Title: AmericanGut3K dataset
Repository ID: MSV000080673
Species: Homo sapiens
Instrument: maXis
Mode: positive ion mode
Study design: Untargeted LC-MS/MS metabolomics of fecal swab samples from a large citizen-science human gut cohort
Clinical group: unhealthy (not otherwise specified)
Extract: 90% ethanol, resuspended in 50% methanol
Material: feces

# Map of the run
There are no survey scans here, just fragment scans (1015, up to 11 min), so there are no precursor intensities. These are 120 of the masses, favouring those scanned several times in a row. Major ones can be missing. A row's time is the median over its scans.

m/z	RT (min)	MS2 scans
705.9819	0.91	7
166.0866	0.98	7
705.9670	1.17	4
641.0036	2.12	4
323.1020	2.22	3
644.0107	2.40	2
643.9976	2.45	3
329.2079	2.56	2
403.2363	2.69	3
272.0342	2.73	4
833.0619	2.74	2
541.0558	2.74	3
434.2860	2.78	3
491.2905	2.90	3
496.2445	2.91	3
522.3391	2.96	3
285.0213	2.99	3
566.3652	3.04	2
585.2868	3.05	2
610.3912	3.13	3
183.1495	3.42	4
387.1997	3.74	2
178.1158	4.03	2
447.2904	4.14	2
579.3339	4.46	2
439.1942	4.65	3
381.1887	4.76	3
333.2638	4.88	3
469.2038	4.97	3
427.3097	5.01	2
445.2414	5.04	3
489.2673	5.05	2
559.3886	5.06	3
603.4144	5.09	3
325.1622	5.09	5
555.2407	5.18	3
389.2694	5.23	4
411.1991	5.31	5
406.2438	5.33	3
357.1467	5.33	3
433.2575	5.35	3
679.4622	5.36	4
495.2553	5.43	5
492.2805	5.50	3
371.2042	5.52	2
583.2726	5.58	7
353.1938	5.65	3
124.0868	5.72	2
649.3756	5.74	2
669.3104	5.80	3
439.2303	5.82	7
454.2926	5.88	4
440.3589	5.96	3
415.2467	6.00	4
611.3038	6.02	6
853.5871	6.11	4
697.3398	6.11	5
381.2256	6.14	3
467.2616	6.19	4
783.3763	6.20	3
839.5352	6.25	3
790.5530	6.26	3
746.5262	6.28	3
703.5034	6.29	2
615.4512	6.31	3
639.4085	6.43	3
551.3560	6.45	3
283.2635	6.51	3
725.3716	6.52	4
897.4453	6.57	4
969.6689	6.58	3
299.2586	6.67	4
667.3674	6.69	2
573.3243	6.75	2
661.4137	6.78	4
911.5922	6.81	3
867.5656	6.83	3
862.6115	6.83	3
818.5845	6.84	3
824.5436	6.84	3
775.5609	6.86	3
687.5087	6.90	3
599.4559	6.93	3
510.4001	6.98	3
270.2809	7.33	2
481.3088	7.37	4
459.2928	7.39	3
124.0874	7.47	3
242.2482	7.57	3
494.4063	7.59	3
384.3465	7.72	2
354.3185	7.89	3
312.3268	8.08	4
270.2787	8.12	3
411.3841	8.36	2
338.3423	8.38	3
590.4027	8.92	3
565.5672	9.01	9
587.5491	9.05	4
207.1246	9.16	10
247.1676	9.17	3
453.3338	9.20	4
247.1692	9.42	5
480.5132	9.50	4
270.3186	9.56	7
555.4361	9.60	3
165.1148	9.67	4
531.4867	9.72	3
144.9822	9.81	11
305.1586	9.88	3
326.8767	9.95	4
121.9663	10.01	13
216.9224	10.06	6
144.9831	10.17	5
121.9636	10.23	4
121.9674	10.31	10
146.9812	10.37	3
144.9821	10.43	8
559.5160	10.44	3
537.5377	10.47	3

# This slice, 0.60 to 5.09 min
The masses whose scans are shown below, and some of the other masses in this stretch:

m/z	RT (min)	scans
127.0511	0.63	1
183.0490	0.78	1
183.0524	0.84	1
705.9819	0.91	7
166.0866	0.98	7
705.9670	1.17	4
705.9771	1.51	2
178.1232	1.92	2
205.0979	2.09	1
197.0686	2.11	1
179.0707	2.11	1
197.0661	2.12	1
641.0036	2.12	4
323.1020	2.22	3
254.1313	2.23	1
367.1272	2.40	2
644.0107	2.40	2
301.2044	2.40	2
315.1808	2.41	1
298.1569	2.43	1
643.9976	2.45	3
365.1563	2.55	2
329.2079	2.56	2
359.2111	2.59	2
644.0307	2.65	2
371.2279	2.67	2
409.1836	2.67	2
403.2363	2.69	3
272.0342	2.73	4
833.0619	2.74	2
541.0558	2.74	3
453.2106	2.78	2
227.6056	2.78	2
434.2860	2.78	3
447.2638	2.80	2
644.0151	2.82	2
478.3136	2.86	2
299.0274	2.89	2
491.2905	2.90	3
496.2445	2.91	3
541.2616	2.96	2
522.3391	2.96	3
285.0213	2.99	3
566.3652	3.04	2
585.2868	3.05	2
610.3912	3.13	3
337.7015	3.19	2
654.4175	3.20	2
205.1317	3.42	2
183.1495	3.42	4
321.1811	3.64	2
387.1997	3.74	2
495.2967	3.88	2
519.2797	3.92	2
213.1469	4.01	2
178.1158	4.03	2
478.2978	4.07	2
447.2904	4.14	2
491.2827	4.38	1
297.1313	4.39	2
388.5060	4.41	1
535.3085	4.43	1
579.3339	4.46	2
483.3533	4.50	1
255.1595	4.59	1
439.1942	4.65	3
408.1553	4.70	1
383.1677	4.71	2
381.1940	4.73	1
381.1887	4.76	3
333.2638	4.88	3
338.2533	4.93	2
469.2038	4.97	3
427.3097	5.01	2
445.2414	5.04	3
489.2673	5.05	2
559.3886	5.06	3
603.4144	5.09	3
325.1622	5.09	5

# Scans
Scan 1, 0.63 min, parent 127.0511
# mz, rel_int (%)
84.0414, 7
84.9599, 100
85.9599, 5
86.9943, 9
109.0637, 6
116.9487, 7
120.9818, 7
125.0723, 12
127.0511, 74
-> Tentative composition C5H7N2O2+. A better scan would help confirm this. Much of the strong signal is not assigned to this ion.

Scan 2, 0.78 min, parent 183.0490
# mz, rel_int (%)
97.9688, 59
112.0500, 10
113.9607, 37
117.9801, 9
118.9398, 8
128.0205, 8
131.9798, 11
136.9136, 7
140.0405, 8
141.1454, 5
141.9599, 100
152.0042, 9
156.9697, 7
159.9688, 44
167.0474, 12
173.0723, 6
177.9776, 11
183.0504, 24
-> Reads as inorganic or metal-containing ion. (p = 0.80)

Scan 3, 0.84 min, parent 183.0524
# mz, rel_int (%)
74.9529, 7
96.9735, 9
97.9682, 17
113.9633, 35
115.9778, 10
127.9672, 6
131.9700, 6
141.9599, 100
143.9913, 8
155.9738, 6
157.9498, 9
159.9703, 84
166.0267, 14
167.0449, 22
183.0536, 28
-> Tentative composition C6H7N4O3+. A better scan would help confirm this. Much of the strong signal is not assigned to this ion.

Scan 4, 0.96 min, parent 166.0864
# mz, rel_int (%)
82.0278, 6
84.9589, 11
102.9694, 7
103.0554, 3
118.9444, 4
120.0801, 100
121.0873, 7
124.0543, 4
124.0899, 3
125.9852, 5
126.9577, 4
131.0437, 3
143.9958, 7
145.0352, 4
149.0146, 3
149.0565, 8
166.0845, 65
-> Likely Phenylalanine, NC(Cc1ccccc1)C(=O)O (C9H11NO2, [M+H]+). A better scan would help confirm this. (p = 0.74).
Fragment ions:
  82.0278 C4H4NO+ loss of C5H8O
  120.0801 C8H10N+ phenylalanine immonium
  166.0845 precursor
Chance of each structure for C9H11NO2 [M+H]+:
  Phenylalanine, NC(Cc1ccccc1)C(=O)O 74%
  something else 26%

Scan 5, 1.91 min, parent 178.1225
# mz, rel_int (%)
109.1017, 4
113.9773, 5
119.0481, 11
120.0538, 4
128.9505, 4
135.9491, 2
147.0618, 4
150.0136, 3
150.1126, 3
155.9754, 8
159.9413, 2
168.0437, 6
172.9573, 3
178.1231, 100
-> Tentative composition C11H16NO+.

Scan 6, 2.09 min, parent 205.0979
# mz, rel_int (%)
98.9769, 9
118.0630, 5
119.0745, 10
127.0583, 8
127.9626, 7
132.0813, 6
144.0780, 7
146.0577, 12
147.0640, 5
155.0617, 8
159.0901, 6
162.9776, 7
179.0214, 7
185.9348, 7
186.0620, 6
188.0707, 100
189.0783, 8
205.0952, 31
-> Ion C11H13N2O2+, likely [M+H]+ of C11H12N2O2; structure open. A better scan would help confirm this. (p = 0.90).
Fragment ions:
  132.0813 C9H10N+ loss of C2H3NO2
  188.0707 C11H10NO2+ loss of NH3
  205.0952 precursor
Chance of each structure for C11H12N2O2 [M+H]+:
  2-(1H-indol-3-ylmethylamino)acetic acid, O=C(O)CNCc1c[nH]c2ccccc12 19%
  Tryptophan, NC(Cc1c[nH]c2ccccc12)C(=O)O 8%
  something else 73%

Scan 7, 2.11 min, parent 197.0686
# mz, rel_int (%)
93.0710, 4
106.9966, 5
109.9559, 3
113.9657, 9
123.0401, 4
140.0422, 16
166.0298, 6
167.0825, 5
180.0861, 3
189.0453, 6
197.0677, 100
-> Tentative composition C10H10N2NaO+. Another ion of the same compound would help confirm this.

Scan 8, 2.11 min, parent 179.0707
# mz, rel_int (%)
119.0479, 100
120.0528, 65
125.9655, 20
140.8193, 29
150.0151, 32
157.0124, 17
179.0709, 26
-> Ion C10H11O3+, likely [M+H]+ of C10H10O3; structure open.

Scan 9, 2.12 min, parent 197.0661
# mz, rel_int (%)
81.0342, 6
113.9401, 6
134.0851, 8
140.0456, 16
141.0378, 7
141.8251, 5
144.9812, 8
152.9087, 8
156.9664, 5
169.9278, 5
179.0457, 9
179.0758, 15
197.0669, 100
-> The ion is C7H9N4O3+. A better scan would help confirm this.

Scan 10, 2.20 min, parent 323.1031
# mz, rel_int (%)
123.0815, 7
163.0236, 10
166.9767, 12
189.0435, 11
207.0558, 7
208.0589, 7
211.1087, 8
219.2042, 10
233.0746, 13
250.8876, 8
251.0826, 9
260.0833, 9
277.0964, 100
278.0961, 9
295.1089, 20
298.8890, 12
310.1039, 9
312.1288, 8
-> Tentative composition C18H15N2O4+. A better scan would help confirm this. (p = 0.79).
Fragment ions:
  207.0558 C13H7N2O+
  208.0589 C10H10NO4+
  251.0826 C15H11N2O2+ loss of C3H4O2
  277.0964 C17H13N2O2+ loss of CH2O2
  295.1089 C17H15N2O3+ loss of CO

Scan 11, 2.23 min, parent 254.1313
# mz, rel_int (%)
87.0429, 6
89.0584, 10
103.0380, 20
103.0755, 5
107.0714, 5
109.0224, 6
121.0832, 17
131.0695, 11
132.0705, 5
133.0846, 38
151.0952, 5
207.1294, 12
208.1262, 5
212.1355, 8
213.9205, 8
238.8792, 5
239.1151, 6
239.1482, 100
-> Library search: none. No formula scored well.

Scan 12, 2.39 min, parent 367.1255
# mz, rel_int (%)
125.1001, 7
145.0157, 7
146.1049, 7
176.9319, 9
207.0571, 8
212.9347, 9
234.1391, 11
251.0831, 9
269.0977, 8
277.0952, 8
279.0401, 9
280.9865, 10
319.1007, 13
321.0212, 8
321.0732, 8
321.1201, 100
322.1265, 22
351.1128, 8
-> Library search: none. Tentative formulas, best first: C18H18F3N2O3+ 0.15. Losses from the precursor: CH2O2 to 321.1201.

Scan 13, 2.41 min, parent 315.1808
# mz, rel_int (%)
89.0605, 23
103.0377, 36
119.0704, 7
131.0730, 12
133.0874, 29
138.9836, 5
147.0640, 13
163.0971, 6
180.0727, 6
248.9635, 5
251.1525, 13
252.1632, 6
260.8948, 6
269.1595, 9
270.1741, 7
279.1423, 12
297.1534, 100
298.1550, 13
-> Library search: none. No formula scored well. Fragments with one fitting formula: 119.0704 C5H11O3+, 89.0605 C4H9O2+.

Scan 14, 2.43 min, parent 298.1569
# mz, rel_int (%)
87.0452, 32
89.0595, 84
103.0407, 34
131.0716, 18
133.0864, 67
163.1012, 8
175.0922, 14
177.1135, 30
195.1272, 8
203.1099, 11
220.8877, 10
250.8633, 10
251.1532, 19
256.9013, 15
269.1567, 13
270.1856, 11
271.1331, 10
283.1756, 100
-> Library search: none. No formula scored well. Fragments with one fitting formula: 89.0595 C4H9O2+.

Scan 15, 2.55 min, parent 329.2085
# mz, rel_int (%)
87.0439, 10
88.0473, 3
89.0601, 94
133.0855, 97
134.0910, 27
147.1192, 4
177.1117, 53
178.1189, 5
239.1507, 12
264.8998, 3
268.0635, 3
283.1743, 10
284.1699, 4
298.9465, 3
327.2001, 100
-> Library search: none. No formula scored well. Fragments with one fitting formula: 89.0601 C4H9O2+, 87.0439 C4H7O2+.

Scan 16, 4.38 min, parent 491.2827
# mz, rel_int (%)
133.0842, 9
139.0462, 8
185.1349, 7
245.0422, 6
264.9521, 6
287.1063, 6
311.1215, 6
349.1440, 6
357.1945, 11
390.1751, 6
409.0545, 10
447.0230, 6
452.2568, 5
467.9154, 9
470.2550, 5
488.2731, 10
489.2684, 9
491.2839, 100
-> Tentative composition C22H44NaO10+. Another ion of the same compound would help confirm this.

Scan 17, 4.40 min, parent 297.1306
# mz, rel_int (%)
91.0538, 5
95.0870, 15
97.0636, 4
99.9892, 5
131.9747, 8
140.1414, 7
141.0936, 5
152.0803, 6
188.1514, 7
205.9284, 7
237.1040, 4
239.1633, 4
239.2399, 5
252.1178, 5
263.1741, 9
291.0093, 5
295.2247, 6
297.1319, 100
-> The ion is C13H22NaO6+. A better scan would help confirm this.

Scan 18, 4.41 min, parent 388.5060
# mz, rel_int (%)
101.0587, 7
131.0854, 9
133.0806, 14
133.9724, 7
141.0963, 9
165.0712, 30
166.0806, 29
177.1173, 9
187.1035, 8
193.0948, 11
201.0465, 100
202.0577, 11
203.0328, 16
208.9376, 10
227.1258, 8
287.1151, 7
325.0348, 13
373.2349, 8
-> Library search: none. No formula scored well. Fragments with one fitting formula: 131.0854 C10H11+.

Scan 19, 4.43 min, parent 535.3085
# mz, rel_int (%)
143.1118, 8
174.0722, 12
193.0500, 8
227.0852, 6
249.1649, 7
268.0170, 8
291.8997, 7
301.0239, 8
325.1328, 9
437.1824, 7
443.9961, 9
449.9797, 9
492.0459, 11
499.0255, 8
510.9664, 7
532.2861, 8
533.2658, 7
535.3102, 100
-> The ion is C24H48NaO11+. Another ion of the same compound would help confirm this.

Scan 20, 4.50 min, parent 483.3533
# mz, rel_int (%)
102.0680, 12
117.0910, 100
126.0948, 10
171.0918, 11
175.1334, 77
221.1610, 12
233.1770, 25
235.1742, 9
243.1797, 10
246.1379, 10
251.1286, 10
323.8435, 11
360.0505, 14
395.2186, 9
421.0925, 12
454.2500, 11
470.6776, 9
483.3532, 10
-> Likely PPG (8), CC(O)COC(C)COC(C)COC(C)COC(C)COC(C)COC(C)COC(C)CO (C24H50O9, [M+H]+). (p = 0.83). Likely class: Organooxygen compounds.
Fragment ions:
  117.0910 C6H13O2+
  175.1334 C9H19O3+
  251.1286 C14H19O4+
  483.3532 precursor
Chance of each structure for C24H50O9 [M+H]+:
  PPG (8), CC(O)COC(C)COC(C)COC(C)COC(C)COC(C)COC(C)COC(C)CO 83%
  CC(O)COC(C)COC(C)COC(C)COCC(C)OCC(C)OCC(C)OCC(C)O 4%
  something else 13%

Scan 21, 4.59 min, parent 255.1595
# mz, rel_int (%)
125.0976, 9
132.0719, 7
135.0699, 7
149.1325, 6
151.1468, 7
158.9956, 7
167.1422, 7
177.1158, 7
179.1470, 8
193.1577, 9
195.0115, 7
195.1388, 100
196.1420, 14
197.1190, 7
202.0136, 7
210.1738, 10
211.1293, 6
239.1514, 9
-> The ion is C14H23O4+. A better scan would help confirm this. (p = 0.92).
Fragment ions:
  149.1325 C11H17+
  151.1468 C11H19+
  167.1422 C11H19O+ loss of C3H4O3
  193.1577 C13H21O+ loss of CH2O3
  195.1388 C12H19O2+ loss of C2H4O2

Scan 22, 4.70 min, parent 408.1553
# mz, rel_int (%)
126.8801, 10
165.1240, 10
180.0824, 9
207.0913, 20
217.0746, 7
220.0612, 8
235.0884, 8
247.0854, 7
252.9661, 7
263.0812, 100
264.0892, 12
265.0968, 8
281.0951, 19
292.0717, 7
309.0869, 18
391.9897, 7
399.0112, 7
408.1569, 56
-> Ion C22H22N3O5+, likely [M+H]+ of C22H21N3O5; structure open. (p = 0.79).
Fragment ions:
  207.0913 C14H11N2+
  217.0746 C15H9N2+
  220.0612 C11H10NO4+
  247.0854 C16H11N2O+
  263.0812 C16H11N2O2+
  264.0892 C16H12N2O2+•
  265.0968 C16H13N2O2+
  281.0951 C21H13O+
  292.0717 C16H10N3O3+
  309.0869 C17H13N2O4+ loss of C5H9NO
  408.1569 precursor
Chance of each structure for C22H21N3O5 [M+H]+:
  CC(C)C(NC(=O)c1cc2c([nH]c3ccccc32)c(-c2ccc(CO)o2)n1)C(=O)O (in silico) 21%
  something else 79%

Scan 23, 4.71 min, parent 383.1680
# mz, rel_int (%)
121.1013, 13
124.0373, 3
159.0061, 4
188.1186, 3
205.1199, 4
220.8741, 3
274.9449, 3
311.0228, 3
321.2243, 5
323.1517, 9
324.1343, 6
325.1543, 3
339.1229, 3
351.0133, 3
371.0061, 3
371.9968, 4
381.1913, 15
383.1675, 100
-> Tentative composition C17H28NaO8+. A better scan would help confirm this.

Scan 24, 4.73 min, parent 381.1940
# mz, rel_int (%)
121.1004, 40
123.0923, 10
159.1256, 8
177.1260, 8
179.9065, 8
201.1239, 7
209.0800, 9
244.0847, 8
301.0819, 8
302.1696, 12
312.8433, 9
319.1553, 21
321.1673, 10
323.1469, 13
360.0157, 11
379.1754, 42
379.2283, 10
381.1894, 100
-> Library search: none. Tentative formulas, best first: C19H30N2O4P+ 0.10. Fragments with one fitting formula: 123.0923 C7H11N2+, 121.1004 C9H13+.

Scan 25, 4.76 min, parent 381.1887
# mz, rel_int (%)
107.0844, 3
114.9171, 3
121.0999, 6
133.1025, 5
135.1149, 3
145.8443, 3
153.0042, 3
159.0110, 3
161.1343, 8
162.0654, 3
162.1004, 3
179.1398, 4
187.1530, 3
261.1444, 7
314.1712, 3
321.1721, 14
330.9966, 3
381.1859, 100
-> Tentative composition C18H30NaO7+.

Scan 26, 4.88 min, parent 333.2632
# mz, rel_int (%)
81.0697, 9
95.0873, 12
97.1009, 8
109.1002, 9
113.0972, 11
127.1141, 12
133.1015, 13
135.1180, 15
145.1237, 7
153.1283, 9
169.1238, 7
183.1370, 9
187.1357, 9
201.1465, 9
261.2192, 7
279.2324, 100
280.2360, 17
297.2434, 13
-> The ion is C18H37O5+. A better scan would help confirm this. (p = 0.93).
Fragment ions:
  81.0697 C6H9+
  97.1009 C7H13+
  109.1002 C8H13+
  133.1015 C10H13+
  183.1370 C11H19O2+
  261.2192 C18H29O+
  279.2324 C18H31O2+ loss of 3 H2O
  297.2434 C18H33O3+ loss of 2 H2O
Chance of each structure for C18H36O5 [M+H]+:
  Isophloionolic acid, O=C(O)CCCCCCCC(O)C(O)CCCCCCCCO 11%
  9,10,13-trihydroxystearic acid, CCCCCC(O)CCC(O)C(O)CCCCCCCC(=O)O 5%
  9,10,12-trihydroxyoctadecanoic acid, CCCCCCC(O)CC(O)C(O)CCCCCCCC(=O)O 3%
  something else 81%

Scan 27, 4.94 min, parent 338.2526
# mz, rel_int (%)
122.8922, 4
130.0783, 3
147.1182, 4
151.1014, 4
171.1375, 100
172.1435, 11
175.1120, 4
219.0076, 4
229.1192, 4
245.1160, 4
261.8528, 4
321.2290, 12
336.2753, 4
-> Tentative composition C16H36NO6+. Another ion of the same compound would help confirm this. (p = 0.86).
Fragment ions:
  171.1375 C10H19O2+

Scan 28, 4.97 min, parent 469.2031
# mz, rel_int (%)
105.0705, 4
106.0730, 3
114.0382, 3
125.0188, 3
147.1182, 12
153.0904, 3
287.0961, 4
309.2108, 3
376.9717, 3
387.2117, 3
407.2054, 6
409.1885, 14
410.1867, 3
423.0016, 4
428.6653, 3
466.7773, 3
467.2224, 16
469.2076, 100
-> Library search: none. No formula scored well. Fragments with one fitting formula: 105.0705 C8H9+.

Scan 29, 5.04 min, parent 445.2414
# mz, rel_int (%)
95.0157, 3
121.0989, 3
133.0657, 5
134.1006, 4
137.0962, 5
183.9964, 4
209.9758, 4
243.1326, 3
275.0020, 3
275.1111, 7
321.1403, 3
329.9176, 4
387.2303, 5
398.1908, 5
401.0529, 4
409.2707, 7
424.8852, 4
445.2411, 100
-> The ion is C20H38NaO9+. A better scan would help confirm this.

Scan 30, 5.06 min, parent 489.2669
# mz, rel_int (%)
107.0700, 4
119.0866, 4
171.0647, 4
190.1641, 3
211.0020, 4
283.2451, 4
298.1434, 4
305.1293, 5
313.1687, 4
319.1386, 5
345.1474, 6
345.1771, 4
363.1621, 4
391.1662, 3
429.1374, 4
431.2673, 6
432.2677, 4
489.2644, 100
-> Tentative composition C22H42NaO10+. A better scan would help confirm this.

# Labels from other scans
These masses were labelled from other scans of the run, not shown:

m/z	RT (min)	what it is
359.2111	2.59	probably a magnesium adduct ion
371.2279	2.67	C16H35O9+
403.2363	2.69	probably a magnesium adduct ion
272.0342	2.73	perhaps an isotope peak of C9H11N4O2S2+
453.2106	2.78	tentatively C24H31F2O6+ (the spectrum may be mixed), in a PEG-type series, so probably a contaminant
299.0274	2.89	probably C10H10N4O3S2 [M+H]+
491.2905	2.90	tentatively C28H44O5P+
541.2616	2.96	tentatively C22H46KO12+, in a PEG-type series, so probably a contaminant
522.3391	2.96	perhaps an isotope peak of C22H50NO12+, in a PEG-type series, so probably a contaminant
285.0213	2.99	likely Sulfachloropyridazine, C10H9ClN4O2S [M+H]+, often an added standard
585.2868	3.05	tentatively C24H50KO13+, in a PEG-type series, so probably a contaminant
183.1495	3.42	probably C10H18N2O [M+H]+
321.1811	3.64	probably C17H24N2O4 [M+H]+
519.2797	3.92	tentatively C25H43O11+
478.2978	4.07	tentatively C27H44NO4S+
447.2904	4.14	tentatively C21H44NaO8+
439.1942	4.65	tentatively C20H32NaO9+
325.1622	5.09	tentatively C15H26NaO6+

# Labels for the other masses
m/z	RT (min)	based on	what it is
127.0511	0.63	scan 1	tentatively C5H7N2O2+ (the spectrum may be mixed)
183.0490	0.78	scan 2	probably an inorganic or metal-containing ion
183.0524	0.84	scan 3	tentatively C6H7N4O3+ (the spectrum may be mixed)
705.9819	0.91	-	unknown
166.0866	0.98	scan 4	likely Phenylalanine, C9H11NO2 [M+H]+
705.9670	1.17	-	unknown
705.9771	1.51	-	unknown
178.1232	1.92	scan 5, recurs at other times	tentatively C11H16NO+ (perhaps background, or a peak's tail)
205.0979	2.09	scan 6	probably C11H12N2O2 [M+H]+
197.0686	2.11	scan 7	tentatively C10H10N2NaO+
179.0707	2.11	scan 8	probably C10H10O3 [M+H]+
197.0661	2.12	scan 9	probably C7H9N4O3+
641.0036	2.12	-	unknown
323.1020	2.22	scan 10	tentatively C18H15N2O4+
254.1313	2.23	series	likely an ethoxylated polymer, in a series 44.026 Da apart in neutral mass
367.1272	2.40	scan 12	unknown
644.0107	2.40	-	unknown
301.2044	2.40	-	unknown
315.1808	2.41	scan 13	unknown
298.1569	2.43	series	likely an ethoxylated polymer, in a series 44.026 Da apart in neutral mass
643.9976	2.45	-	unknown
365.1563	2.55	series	likely an ethoxylated polymer, in a series 44.026 Da apart in neutral mass
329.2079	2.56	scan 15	unknown
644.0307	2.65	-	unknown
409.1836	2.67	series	likely an ethoxylated polymer, in a series 44.026 Da apart in neutral mass
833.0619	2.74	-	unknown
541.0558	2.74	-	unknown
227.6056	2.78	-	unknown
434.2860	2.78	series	likely an ethoxylated polymer, in a series 44.026 Da apart in neutral mass
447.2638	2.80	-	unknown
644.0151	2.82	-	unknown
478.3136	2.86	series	likely an ethoxylated polymer, in a series 44.026 Da apart in neutral mass
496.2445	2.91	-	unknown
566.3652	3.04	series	likely an ethoxylated polymer, in a series 44.026 Da apart in neutral mass
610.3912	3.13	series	likely an ethoxylated polymer, in a series 44.026 Da apart in neutral mass
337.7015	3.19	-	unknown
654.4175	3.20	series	likely an ethoxylated polymer, in a series 44.026 Da apart in neutral mass
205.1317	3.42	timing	probably [M+Na]+ of the molecule that gives 183.1495 (C10H18N2O)
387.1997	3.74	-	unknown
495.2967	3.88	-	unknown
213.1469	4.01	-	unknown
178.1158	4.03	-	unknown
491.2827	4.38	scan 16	tentatively C22H44NaO10+
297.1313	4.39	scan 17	probably C13H22NaO6+
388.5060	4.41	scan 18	unknown
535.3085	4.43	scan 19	probably C24H48NaO11+
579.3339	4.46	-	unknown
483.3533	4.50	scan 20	likely PPG (8), C24H50O9 [M+H]+, usually a lab contaminant
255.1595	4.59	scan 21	probably C14H23O4+
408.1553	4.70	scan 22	probably C22H21N3O5 [M+H]+
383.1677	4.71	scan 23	tentatively C17H28NaO8+
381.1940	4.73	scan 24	unknown
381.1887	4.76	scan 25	tentatively C18H30NaO7+
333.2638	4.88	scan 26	probably C18H37O5+
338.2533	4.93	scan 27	tentatively C16H36NO6+
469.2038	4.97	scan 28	unknown
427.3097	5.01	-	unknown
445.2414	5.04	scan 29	probably C20H38NaO9+
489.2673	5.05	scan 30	tentatively C22H42NaO10+
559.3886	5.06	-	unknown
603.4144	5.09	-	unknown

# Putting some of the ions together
- At 3.42 min, 2 masses probably come from one molecule, C10H18N2O: 183.1495 [M+H]+ and 205.1317 [M+Na]+.